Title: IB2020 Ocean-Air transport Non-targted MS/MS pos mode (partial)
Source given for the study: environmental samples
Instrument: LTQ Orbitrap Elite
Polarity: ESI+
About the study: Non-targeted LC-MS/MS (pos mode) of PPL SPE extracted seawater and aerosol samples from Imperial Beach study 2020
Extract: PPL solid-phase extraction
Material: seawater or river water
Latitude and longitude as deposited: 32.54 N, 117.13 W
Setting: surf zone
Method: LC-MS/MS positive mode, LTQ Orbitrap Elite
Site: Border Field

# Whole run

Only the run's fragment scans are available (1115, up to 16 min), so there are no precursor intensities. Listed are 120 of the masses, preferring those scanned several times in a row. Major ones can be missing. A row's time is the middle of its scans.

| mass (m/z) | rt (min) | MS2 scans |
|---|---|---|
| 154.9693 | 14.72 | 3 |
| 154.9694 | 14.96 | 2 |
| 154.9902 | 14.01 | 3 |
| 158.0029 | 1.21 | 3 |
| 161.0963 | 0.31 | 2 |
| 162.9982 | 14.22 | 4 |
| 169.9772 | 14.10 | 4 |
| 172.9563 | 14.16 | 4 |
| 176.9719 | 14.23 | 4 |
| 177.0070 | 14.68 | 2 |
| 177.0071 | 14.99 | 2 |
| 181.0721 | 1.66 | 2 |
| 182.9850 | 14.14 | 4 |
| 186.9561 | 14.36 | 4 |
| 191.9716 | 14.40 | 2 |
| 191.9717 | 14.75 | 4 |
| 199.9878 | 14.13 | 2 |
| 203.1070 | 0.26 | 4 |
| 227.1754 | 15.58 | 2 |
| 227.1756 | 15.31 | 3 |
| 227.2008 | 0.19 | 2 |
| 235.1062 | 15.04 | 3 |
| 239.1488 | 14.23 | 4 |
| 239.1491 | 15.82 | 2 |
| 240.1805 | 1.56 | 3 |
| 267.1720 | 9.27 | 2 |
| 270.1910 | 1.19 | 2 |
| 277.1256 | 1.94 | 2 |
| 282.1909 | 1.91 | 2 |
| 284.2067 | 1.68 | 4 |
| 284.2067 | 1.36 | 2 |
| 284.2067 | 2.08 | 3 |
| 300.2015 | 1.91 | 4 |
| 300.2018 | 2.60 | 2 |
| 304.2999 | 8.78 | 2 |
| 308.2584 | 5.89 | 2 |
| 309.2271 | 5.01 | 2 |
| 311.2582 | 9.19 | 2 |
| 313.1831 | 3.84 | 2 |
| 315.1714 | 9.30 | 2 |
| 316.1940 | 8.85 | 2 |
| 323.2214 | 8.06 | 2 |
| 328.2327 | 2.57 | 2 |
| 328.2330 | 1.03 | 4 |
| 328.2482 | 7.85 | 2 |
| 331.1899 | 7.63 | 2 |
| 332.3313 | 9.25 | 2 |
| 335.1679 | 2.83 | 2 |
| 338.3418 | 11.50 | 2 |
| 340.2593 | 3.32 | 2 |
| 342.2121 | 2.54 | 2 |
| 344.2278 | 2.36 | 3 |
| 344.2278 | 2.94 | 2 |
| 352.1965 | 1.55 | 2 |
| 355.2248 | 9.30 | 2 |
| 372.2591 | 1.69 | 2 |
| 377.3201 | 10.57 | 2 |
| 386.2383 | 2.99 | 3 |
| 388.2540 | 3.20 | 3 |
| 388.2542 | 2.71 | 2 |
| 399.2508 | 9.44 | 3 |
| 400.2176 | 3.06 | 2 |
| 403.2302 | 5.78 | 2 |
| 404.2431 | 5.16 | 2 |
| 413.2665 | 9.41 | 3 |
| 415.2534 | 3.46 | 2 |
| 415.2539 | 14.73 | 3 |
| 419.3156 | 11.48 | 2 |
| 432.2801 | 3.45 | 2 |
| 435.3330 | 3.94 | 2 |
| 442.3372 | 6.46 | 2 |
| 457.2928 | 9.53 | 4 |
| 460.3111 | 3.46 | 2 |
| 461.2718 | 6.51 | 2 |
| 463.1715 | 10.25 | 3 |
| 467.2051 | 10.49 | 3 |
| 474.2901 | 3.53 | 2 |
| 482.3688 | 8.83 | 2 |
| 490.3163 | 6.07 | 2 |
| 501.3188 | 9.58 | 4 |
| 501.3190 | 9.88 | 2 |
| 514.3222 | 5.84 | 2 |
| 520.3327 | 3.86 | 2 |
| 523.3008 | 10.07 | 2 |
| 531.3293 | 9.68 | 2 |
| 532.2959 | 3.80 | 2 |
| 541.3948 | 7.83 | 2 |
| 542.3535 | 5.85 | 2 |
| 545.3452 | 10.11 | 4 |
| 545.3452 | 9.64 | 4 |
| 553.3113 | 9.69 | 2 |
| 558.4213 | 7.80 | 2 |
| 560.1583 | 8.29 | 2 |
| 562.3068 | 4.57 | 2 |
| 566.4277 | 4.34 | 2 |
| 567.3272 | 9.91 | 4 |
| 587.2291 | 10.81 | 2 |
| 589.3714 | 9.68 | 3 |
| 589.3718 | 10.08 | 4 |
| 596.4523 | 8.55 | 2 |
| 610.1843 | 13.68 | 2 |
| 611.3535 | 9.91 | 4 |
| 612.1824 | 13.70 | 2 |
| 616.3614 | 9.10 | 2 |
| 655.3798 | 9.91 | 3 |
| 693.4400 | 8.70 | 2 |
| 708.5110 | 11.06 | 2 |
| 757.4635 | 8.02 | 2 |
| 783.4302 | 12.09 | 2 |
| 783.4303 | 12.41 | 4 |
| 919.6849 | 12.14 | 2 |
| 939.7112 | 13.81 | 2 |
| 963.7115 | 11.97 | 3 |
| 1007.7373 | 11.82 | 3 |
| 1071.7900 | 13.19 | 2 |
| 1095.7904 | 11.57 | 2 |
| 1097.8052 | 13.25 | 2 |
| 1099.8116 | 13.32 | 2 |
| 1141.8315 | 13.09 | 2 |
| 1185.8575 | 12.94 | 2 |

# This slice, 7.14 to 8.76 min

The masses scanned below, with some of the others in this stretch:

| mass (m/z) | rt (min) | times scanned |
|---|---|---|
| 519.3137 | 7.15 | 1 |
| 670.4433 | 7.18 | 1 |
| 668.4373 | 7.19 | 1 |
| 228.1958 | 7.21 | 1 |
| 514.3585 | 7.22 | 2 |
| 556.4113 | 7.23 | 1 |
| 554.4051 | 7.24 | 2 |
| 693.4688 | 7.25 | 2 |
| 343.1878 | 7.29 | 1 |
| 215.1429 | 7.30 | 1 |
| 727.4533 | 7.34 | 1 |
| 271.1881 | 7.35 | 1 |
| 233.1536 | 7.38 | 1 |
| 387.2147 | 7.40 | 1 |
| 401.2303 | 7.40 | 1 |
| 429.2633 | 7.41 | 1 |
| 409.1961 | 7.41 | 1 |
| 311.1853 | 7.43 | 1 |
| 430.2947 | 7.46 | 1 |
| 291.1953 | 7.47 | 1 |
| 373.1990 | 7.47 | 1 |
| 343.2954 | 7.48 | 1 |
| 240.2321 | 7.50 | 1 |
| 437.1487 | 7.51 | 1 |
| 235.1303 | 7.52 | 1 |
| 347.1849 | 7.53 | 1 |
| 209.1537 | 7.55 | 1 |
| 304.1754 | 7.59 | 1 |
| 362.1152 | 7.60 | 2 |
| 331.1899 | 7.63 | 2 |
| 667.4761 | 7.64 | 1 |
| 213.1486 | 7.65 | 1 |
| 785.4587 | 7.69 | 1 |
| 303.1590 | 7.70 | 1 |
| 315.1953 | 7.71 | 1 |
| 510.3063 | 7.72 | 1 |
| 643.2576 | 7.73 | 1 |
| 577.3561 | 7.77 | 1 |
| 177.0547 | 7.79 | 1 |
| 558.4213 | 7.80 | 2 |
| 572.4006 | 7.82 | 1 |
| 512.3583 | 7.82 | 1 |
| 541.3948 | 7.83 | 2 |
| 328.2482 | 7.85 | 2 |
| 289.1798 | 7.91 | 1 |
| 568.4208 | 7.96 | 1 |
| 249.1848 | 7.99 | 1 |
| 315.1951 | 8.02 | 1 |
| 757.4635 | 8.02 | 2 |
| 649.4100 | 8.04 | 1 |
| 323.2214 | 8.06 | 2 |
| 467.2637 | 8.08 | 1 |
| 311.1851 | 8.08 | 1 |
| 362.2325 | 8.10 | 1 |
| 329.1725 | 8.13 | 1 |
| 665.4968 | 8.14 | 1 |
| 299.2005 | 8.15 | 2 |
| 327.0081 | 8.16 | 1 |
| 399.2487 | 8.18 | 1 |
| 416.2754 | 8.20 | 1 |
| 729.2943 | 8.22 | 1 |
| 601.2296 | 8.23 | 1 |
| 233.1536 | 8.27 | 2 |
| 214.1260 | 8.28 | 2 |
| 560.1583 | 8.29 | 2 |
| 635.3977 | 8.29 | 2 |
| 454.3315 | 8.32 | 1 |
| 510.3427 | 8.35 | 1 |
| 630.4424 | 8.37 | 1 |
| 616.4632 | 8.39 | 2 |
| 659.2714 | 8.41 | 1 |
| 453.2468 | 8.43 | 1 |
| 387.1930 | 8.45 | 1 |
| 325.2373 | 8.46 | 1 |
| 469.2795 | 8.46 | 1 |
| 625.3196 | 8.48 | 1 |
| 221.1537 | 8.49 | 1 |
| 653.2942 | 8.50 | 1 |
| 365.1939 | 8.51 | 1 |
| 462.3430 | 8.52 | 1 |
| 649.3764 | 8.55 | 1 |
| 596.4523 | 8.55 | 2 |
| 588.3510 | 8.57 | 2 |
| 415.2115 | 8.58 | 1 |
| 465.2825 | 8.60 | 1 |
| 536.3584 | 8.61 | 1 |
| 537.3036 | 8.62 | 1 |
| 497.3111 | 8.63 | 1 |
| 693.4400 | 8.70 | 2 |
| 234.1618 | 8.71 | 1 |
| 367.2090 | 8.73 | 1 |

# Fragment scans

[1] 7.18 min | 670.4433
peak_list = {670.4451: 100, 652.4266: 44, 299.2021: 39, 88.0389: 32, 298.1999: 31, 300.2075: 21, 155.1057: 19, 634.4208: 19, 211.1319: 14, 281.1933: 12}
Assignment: Ion formula probably C36H62NO10+. What was isolated is the M+2 isotope of that ion.

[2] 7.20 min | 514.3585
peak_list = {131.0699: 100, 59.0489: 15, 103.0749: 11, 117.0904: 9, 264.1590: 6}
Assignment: C24H52NO10+; most likely C24H48O10 as [M+NH4]+. No structure assigned. Estimated probability 0.94.
Fragment ions:
59.0489 C3H7O+
103.0749 C5H11O2+
117.0904 C6H13O2+
131.0699 C6H11O3+
264.1590 C15H22NO3+
Possible structures for C24H48O10 [M+NH4]+ (probability):
CC(O)COC(C)COC(C)COC(C)COC(C)COC(C)COC(C)COC(C)C(=O)O (in silico) 0.16
CC(O)COC(C)COC(C)COC(C)C(=O)OC(C)COC(C)COC(C)COC(C)CO 0.08
CC(O)COC(C)COC(C)COC(C)COC(C)COC(C)COC(C)COCCC(=O)O 0.04
other 0.72

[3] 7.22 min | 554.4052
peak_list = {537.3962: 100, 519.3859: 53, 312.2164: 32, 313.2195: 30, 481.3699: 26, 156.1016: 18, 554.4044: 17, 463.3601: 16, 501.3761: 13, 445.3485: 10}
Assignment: Ion formula probably C31H56NO7+. A better scan would help confirm this. Much of the strong signal is not assigned to this ion.

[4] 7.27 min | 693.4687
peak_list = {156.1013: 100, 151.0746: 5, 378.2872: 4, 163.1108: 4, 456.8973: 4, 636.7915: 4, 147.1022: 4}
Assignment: By mass alone: 156.1013 C8H14NO2+. Tentative formulas, best first: C38H65N2O9+, score 0.16.

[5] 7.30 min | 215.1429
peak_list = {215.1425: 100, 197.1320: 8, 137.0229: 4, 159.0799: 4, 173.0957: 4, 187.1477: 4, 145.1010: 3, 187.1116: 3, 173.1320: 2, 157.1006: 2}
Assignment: Composition C15H19O+; not identified further. Estimated probability 1.00.
Fragment ions:
145.1010 C11H13+ (loss of C4H6O)
157.1006 C12H13+ (loss of C3H6O)
159.0799 C11H11O+ (loss of C4H8)
173.0957 C12H13O+ (loss of C3H6)
173.1320 C13H17+ (loss of C2H2O)
187.1116 C13H15O+ (loss of C2H4)
187.1477 C14H19+ (loss of CO)
197.1320 C15H17+ (loss of H2O)
215.1425 C15H19O+ precursor

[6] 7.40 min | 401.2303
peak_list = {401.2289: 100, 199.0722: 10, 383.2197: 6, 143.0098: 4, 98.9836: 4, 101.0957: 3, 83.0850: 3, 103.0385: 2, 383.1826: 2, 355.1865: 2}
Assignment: Neutral losses: C2H6O to 355.1865. By mass alone: 103.0385 C4H7O3+, 101.0957 C6H13O+, 83.0850 C6H11+.

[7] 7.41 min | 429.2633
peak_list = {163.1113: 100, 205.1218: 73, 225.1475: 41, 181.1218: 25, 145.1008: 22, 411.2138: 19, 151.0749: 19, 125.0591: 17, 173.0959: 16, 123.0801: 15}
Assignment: Ion formula probably C26H37O5+. Estimated probability 0.65.
Fragment ions:
123.0801 C8H11O+
125.0591 C7H9O2+
145.1008 C11H13+
151.0749 C9H11O2+
163.1113 C11H15O+
173.0959 C12H13O+
181.1218 C11H17O2+
205.1218 C13H17O2+
225.1475 C13H21O3+

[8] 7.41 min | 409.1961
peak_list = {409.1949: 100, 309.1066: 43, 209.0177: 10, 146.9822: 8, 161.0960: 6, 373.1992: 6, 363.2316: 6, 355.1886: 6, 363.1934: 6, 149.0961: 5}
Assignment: No annotation.

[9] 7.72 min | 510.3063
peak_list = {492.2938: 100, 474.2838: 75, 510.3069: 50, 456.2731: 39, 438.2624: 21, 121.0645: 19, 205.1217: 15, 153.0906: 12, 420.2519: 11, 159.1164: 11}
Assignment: Composition C27H44NO8+; not identified further. Estimated probability 1.00.
Fragment ions:
121.0645 C8H9O+
153.0906 C9H13O2+
159.1164 C12H15+
205.1217 C13H17O2+
420.2519 C27H34NO3+
438.2624 C27H36NO4+
456.2731 C27H38NO5+ (loss of 3 H2O)
474.2838 C27H40NO6+ (loss of 2 H2O)
492.2938 C27H42NO7+ (loss of H2O)
510.3069 C27H44NO8+ precursor

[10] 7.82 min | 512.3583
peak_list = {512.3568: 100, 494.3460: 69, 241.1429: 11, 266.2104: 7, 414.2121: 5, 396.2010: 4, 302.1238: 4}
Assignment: C28H50NO7+; most likely C28H49NO7 as [M+H]+. No structure assigned. Estimated probability 0.81.
Fragment ions:
241.1429 C13H21O4+
266.2104 C16H28NO2+
494.3460 C28H48NO6+ (loss of H2O)
512.3568 C28H50NO7+ precursor

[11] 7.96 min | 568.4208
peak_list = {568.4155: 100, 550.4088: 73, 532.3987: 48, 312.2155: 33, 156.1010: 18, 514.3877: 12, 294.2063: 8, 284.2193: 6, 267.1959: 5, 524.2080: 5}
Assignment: Ion formula probably C32H58NO7+. Estimated probability 0.75.
Fragment ions:
156.1010 C8H14NO2+
312.2155 C17H30NO4+
514.3877 C32H52NO4+ (loss of 3 H2O)
532.3987 C32H54NO5+ (loss of 2 H2O)
550.4088 C32H56NO6+ (loss of H2O)
568.4155 C32H58NO7+ precursor

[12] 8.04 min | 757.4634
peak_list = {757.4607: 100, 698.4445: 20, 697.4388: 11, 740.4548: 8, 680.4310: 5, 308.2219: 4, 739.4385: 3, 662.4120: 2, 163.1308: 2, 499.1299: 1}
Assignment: Ion formula probably C42H65N2O10+. A better scan would help confirm this.

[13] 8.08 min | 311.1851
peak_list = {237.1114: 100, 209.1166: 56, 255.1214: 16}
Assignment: C17H27O5+; most likely C17H26O5 as [M+H]+. No structure assigned. Estimated probability 0.81.
Fragment ions:
209.1166 C12H17O3+
237.1114 C13H17O4+ (loss of C4H10O)
255.1214 C13H19O5+ (loss of C4H8)

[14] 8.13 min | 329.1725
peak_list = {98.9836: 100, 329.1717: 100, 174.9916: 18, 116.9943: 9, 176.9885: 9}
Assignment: Tentative formulas, best first: C13H30O7P+, score 0.31; C18H26NaO4+, score 0.10.

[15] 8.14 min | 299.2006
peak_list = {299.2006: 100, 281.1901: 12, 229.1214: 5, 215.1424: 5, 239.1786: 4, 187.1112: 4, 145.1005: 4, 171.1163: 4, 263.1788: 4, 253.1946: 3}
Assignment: Composition C20H27O2+; not identified further. Estimated probability 1.00.
Fragment ions:
145.1005 C11H13+
171.1163 C13H15+
187.1112 C13H15O+
215.1424 C15H19O+ (loss of C5H8O)
229.1214 C15H17O2+ (loss of C5H10)
239.1786 C18H23+ (loss of C2H4O2)
253.1946 C19H25+ (loss of CH2O2)
263.1788 C20H23+ (loss of 2 H2O)
299.2006 C20H27O2+ precursor

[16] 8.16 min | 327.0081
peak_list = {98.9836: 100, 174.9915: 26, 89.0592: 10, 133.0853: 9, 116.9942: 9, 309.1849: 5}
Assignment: Ion formula probably C9H19Cl3O4P+. Estimated probability 0.88. Class: Organic phosphoric acids and derivatives.

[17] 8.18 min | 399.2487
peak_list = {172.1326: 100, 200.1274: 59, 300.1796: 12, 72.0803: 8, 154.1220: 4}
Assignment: Ion formula probably C20H35N2O6+. Estimated probability 0.79.
Fragment ions:
72.0803 C4H10N+
154.1220 C9H16NO+
172.1326 C9H18NO2+
200.1274 C10H18NO3+
300.1796 C15H26NO5+ (loss of C5H9NO)

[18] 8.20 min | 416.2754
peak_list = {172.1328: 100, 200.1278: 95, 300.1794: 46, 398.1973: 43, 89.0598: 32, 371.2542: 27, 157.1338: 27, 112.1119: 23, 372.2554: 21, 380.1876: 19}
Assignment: Ion formula probably C20H38N3O6+. Estimated probability 0.82.
Fragment ions:
89.0598 C4H9O2+
112.1119 C7H14N+
157.1338 C8H17N2O+
172.1328 C9H18NO2+
200.1278 C10H18NO3+
300.1794 C15H26NO5+

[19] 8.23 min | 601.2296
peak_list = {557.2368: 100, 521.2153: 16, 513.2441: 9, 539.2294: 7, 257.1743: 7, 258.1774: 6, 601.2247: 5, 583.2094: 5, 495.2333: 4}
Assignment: C32H33N4O8+; most likely C32H32N4O8 as [M+H]+. No structure assigned. Estimated probability 0.91.
Fragment ions:
557.2368 C31H33N4O6+ (loss of CO2)
601.2247 C32H33N4O8+ precursor

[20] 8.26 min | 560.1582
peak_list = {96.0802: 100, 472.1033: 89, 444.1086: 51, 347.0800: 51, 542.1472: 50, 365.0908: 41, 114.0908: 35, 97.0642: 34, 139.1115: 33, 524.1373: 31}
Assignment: By mass alone: 139.1115 C9H15O+, 114.0908 C6H12NO+, 97.0642 C6H9O+, 96.0802 C6H10N+. Tentative formulas, best first: C30H27ClN3O6+, score 0.15.

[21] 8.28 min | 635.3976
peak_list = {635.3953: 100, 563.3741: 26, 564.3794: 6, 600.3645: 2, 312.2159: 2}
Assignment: C30H60NaO12+; most likely C30H60O12 as [M+Na]+. No structure assigned. This ion alone may not settle the call. Estimated probability 0.87.
Fragment ions:
563.3741 C27H56NaO10+ (loss of C3H4O2)
635.3953 C30H60NaO12+ precursor

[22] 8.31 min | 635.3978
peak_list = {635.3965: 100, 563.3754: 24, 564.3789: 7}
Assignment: Ion formula probably C30H60NaO12+. Estimated probability 0.63.
Possible structures for C30H60O12 [M+Na]+ (probability):
CCCCCCCCCOCCOCCOCCOCCOCCOCCOCCOCCOCCOCCC(=O)O (in silico) 0.16
other 0.84

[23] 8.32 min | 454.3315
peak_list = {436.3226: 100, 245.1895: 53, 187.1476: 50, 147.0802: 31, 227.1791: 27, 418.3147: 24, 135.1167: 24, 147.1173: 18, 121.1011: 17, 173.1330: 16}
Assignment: By mass alone: 135.1167 C10H15+, 121.1011 C9H13+.

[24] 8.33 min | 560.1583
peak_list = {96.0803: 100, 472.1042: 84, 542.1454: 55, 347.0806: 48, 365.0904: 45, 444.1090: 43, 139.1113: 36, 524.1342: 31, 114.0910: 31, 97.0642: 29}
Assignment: Neutral losses: H2O to 542.1454, 2 H2O to 524.1342. Tentative formulas, best first: C21H31NNaO15+, score 0.62; C16H35NO18P+, score 0.20. If right, neutral C21H31NO15, [M+Na]+. Under C21H31NNaO15+: fragments: 542.1454 C21H29NNaO14+, 472.1042 C17H23NNaO13+, 444.1090 C16H23NNaO12+, 365.0904 C10H21O14+, 347.0806 C10H19O13+, 139.1113 C9H15O+, 114.0910 C6H12NO+, 97.0642 C6H9O+, 96.0803 C6H10N+.

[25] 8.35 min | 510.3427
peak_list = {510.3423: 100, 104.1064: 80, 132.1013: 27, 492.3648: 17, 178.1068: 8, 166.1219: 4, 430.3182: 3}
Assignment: Likely LDGCC 18:4, CCC=CCC=CCC=CCC=CCCCCC(=O)OCC(O)COC(OCC[N+](C)(C)C)C(=O)[O-] or a close isomer (C28H47NO7, [M+H]+). Estimated probability 0.74. Class: Fatty Acyls.
Fragment ions:
104.1064 C5H14NO+
132.1013 C6H14NO2+
166.1219 C10H16NO+
178.1068 C7H16NO4+
510.3423 C28H48NO7+ precursor

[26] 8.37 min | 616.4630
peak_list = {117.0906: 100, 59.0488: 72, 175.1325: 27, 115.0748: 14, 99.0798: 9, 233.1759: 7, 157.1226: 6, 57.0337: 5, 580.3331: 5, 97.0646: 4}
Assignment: Likely PPG (10), CC(O)COC(C)COC(C)COC(C)COC(C)COC(C)COC(C)COC(C)COC(C)COC(C)CO (C30H62O11, [M+NH4]+). Estimated probability 0.79. Class: Organooxygen compounds.
Fragment ions:
57.0337 C3H5O+
59.0488 C3H7O+
97.0646 C6H9O+
99.0798 C6H11O+
115.0748 C6H11O2+
117.0906 C6H13O2+
157.1226 C9H17O2+
175.1325 C9H19O3+
Possible structures for C30H62O11 [M+NH4]+ (probability):
PPG (10), CC(O)COC(C)COC(C)COC(C)COC(C)COC(C)COC(C)COC(C)COC(C)COC(C)CO 0.79
CC(O)COC(C)COC(C)COC(C)COC(C)COCC(C)OCC(C)OCC(C)OCC(C)OCC(C)O 0.06
other 0.15

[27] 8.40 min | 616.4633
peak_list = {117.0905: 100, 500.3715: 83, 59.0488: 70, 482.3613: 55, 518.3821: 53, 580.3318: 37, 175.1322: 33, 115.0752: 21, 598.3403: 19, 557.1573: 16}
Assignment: Likely PPG (10), CC(O)COC(C)COC(C)COC(C)COC(C)COC(C)COC(C)COC(C)COC(C)COC(C)CO (C30H62O11, [M+NH4]+).

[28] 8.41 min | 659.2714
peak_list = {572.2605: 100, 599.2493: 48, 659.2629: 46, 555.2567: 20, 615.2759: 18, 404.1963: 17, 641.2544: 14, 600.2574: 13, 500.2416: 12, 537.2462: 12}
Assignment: Ion formula probably C35H39N4O9+. Estimated probability 0.82.
Fragment ions:
500.2416 C31H34NO5+
659.2629 C35H39N4O9+ precursor

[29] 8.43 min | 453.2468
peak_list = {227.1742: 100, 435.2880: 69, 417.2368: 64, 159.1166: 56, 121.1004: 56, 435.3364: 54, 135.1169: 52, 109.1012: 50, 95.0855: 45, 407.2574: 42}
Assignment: By mass alone: 159.1166 C12H15+, 121.1004 C9H13+, 109.1012 C8H13+, 95.0855 C7H11+.

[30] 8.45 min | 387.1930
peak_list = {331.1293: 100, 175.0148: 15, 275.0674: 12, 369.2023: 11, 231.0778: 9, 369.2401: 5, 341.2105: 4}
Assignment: Neutral losses: C4H8 to 331.1293. Tentative formulas, best first: C19H32O6P+, score 0.50.

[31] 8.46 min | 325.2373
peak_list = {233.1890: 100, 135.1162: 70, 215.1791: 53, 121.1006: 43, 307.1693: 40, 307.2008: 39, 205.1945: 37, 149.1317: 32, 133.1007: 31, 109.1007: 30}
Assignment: A weak lead: MG 16:3, C19H32O4, [M+H]+. Estimated probability 0.52.
Fragment ions:
109.1007 C8H13+
121.1006 C9H13+
133.1007 C10H13+
135.1162 C10H15+
149.1317 C11H17+
205.1945 C15H25+
215.1791 C16H23+
233.1890 C16H25O+ (loss of C3H8O3)

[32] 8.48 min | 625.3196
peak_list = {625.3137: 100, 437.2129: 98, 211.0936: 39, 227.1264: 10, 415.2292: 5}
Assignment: Ion formula probably C30H50NaO12+.
Fragment ions:
211.0936 C9H16NaO4+
227.1264 C12H19O4+
415.2292 C19H36NaO8+
437.2129 C21H34NaO8+
625.3137 C30H50NaO12+ precursor

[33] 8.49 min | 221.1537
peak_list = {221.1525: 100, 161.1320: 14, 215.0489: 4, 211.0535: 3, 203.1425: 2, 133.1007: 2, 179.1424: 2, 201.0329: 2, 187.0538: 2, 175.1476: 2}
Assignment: C14H21O2+; most likely C14H20O2 as [M+H]+. No structure assigned. Estimated probability 0.76.
Fragment ions:
133.1007 C10H13+ (loss of C4H8O2)
161.1320 C12H17+ (loss of C2H4O2)
175.1476 C13H19+ (loss of CH2O2)
179.1424 C12H19O+ (loss of C2H2O)
203.1425 C14H19O+ (loss of H2O)
221.1525 C14H21O2+ precursor

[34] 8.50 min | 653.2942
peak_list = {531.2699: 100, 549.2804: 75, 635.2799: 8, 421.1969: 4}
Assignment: C34H46NaO11+; most likely C34H46O11 as [M+Na]+. No structure assigned. Estimated probability 0.94.
Fragment ions:
421.1969 C24H30NaO5+
531.2699 C31H40NaO6+
549.2804 C31H42NaO7+
635.2799 C34H44NaO10+ (loss of H2O)

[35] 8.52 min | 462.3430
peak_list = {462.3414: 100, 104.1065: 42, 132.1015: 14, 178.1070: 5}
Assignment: Tentatively LDGCC 14:0, CCCCCCCCCCCCCC(=O)OCC(O)COC(OCC[N+](C)(C)C)C(=O)[O-] or a related isomer (C24H47NO7, [M+H]+). Estimated probability 0.63.
Fragment ions:
104.1065 C5H14NO+
132.1015 C6H14NO2+
178.1070 C7H16NO4+
462.3414 C24H48NO7+ precursor

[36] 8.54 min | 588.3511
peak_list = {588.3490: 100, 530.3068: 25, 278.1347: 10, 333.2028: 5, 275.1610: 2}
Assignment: Ion formula probably C31H51NNaO8+. Estimated probability 0.67.
Fragment ions:
275.1610 C15H24NaO3+
278.1347 C13H21NNaO4+
333.2028 C18H30NaO4+
530.3068 C28H45NNaO7+ (loss of C3H6O)
588.3490 C31H51NNaO8+ precursor

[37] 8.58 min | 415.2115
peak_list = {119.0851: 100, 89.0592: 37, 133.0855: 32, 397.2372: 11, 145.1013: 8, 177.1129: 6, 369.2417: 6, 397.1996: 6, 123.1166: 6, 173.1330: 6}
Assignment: Composition C24H31O6+; not identified further. Estimated probability 0.99.
Fragment ions:
119.0851 C9H11+
123.1166 C9H15+
145.1013 C11H13+
397.1996 C24H29O5+ (loss of H2O)

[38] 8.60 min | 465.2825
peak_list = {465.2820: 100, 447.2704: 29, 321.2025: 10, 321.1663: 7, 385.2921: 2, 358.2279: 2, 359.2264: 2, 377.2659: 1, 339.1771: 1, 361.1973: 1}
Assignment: C24H42NaO7+; most likely C24H42O7 as [M+Na]+. No structure assigned. Estimated probability 0.97.
Fragment ions:
321.1663 C16H26NaO5+
321.2025 C17H30NaO4+
339.1771 C16H28NaO6+
361.1973 C19H30NaO5+
447.2704 C24H40NaO6+ (loss of H2O)
465.2820 C24H42NaO7+ precursor

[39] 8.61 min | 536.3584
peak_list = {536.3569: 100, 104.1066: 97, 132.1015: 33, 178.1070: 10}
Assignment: Ion formula probably C30H50NO7+. This ion alone may not settle the call. Estimated probability 0.74.
Fragment ions:
104.1066 C5H14NO+
132.1015 C6H14NO2+
178.1070 C7H16NO4+
536.3569 C30H50NO7+ precursor

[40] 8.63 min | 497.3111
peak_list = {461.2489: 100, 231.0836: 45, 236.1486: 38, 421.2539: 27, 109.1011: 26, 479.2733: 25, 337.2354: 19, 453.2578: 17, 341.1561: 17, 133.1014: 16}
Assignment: Ion formula probably C27H45O8+. A better scan would help confirm this.

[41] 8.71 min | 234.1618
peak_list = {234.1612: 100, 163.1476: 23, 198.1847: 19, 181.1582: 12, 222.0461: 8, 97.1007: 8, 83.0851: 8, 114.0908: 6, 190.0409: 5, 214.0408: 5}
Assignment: Ion formula probably C12H25ClNO+. Estimated probability 0.79.
Fragment ions:
83.0851 C6H11+
97.1007 C7H13+
114.0908 C6H12NO+
198.1847 C12H24NO+ (loss of HCl)
234.1612 C12H25ClNO+ precursor

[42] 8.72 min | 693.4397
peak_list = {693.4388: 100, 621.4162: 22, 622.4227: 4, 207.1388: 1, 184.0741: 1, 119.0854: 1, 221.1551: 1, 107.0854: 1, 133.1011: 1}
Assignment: Ion formula probably C33H66NaO13+. Estimated probability 0.60.
Fragment ions:
107.0854 C8H11+
119.0854 C9H11+
133.1011 C10H13+
621.4162 C30H62NaO11+ (loss of C3H4O2)
693.4388 C33H66NaO13+ precursor
Possible structures for C33H66O13 [M+Na]+ (probability):
CCCCCCCCCCOCCOCCOCCOCCOCCOCCOCCOCCOCCOCCOCCC(=O)O 0.46
other 0.54

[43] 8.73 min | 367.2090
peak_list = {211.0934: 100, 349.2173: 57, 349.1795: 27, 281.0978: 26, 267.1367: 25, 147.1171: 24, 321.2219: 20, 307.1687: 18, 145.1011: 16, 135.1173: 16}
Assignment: Ion formula probably C18H32NaO6+. Estimated probability 0.63.
Fragment ions:
145.1011 C11H13+
147.1171 C11H15+
211.0934 C9H16NaO4+
281.0978 C12H18NaO6+ (loss of C6H14)

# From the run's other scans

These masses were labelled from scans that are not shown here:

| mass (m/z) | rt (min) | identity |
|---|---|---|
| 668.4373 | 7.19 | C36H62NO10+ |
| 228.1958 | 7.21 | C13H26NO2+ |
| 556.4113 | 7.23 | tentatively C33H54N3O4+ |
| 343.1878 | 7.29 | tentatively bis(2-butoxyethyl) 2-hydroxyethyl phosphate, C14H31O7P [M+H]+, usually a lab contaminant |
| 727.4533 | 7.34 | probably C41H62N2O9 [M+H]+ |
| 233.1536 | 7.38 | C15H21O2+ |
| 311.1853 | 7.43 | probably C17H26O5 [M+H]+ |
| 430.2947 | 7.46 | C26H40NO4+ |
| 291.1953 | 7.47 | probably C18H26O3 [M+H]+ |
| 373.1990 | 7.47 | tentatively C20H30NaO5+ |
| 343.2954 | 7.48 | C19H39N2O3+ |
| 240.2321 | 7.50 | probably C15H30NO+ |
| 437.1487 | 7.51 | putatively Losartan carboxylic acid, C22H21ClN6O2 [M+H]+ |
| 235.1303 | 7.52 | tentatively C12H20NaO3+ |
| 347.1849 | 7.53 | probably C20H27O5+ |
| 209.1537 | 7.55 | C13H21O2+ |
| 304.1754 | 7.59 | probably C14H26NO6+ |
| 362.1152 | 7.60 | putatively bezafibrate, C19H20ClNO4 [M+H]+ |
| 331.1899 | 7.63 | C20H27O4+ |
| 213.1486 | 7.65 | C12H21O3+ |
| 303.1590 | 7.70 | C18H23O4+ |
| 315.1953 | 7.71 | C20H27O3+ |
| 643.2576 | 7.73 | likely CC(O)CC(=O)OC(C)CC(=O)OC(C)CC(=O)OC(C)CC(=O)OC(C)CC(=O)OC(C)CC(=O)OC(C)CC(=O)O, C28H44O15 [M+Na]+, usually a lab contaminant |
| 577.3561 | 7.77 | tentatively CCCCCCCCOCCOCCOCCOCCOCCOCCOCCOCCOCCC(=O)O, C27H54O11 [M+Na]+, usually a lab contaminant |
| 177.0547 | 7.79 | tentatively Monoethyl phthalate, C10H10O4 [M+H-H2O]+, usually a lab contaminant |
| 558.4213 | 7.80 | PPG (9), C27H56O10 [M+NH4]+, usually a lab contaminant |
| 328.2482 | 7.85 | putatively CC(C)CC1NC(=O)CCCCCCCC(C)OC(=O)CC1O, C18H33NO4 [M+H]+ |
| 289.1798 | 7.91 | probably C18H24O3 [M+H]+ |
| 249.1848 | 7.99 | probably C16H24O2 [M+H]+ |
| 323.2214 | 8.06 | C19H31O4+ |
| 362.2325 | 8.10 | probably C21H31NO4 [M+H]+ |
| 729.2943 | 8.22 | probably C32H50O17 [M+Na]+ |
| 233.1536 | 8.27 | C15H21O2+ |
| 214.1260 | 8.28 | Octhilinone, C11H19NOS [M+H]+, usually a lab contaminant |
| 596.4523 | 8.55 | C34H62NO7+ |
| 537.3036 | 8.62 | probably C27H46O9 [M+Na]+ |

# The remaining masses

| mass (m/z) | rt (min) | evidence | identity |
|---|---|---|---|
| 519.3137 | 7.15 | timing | probably [M+Na]+ of the molecule that gives 514.3585 (C24H48O10) |
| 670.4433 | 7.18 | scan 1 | perhaps an isotope peak of C36H62NO10+ |
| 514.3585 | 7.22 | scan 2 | probably C24H48O10 [M+NH4]+ |
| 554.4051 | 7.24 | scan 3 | tentatively C31H56NO7+ (the spectrum may be mixed) |
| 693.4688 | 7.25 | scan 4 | no label |
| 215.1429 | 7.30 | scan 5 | C15H19O+ |
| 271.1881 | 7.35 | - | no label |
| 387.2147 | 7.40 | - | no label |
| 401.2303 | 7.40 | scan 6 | no label |
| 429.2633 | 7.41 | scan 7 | tentatively C26H37O5+ |
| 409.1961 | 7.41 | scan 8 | no label |
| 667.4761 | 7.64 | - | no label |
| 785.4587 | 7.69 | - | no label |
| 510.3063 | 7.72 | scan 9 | C27H44NO8+ |
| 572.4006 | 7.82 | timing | probably [M+NH4]+ of the molecule that gives 577.3561 (tentatively CCCCCCCCOCCOCCOCCOCCOCCOCCOCCOCCOCCC(=O)O), usually a lab contaminant |
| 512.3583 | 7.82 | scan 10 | probably C28H49NO7 [M+H]+ |
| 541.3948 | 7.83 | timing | probably [M+H]+ of the molecule that gives 558.4213 (PPG (9)), usually a lab contaminant |
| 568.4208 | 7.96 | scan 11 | tentatively C32H58NO7+ |
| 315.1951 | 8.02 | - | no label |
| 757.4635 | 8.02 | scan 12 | tentatively C42H65N2O10+ |
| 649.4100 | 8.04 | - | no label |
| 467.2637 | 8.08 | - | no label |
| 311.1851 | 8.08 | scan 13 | probably C17H26O5 [M+H]+ |
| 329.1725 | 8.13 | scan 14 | no label |
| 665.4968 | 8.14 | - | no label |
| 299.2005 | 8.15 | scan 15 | C20H27O2+ |
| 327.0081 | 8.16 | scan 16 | tentatively C9H19Cl3O4P+ |
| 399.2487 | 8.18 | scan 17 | tentatively C20H35N2O6+ |
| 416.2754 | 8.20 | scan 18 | tentatively C20H38N3O6+ |
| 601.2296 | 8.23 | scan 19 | probably C32H32N4O8 [M+H]+ |
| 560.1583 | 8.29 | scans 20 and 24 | no label |
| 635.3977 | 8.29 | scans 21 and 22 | probably C30H60O12 [M+Na]+ |
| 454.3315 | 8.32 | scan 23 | no label |
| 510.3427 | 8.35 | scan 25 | likely LDGCC 18:4 or an isomer, C28H47NO7 [M+H]+ |
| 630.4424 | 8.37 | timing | probably [M+NH4]+ of the molecule that gives 635.3977 (C30H60O12) |
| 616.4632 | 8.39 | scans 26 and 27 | likely PPG (10), C30H62O11 [M+NH4]+, usually a lab contaminant |
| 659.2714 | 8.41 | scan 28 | tentatively C35H39N4O9+ |
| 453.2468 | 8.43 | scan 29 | no label |
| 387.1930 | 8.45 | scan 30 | no label |
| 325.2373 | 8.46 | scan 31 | tentatively MG 16:3, C19H32O4 [M+H]+ |
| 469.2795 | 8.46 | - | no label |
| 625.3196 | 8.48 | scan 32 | tentatively C30H50NaO12+ |
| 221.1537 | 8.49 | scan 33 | probably C14H20O2 [M+H]+ |
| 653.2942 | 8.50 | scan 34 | probably C34H46O11 [M+Na]+ |
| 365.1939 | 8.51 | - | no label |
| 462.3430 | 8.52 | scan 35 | tentatively LDGCC 14:0 or an isomer, C24H47NO7 [M+H]+ |
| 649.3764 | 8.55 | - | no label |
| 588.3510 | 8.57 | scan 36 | tentatively C31H51NNaO8+ |
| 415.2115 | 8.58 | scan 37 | C24H31O6+ |
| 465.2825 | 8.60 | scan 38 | probably C24H42O7 [M+Na]+ |
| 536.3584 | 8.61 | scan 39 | tentatively C30H50NO7+ |
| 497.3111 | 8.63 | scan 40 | tentatively C27H45O8+ |
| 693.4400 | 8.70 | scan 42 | tentatively C33H66NaO13+ |
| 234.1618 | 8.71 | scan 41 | tentatively C12H25ClNO+ |
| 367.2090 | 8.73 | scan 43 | tentatively C18H32NaO6+ |

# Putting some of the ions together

- At 7.22 min, 2 masses probably come from one molecule, C24H48O10: 514.3585 [M+NH4]+ and 519.3137 [M+Na]+.
- At 7.77 min, 2 masses probably come from one molecule, tentatively CCCCCCCCOCCOCCOCCOCCOCCOCCOCCOCCOCCC(=O)O (C27H54O11), usually a lab contaminant: 577.3561 [M+Na]+ and 572.4006 [M+NH4]+.
- At 7.80 min, 2 masses probably come from one molecule, PPG (9) (C27H56O10), usually a lab contaminant: 558.4213 [M+NH4]+ and 541.3948 [M+H]+.
- At 8.29 min, 2 masses probably come from one molecule, C30H60O12: 635.3977 [M+Na]+ and 630.4424 [M+NH4]+.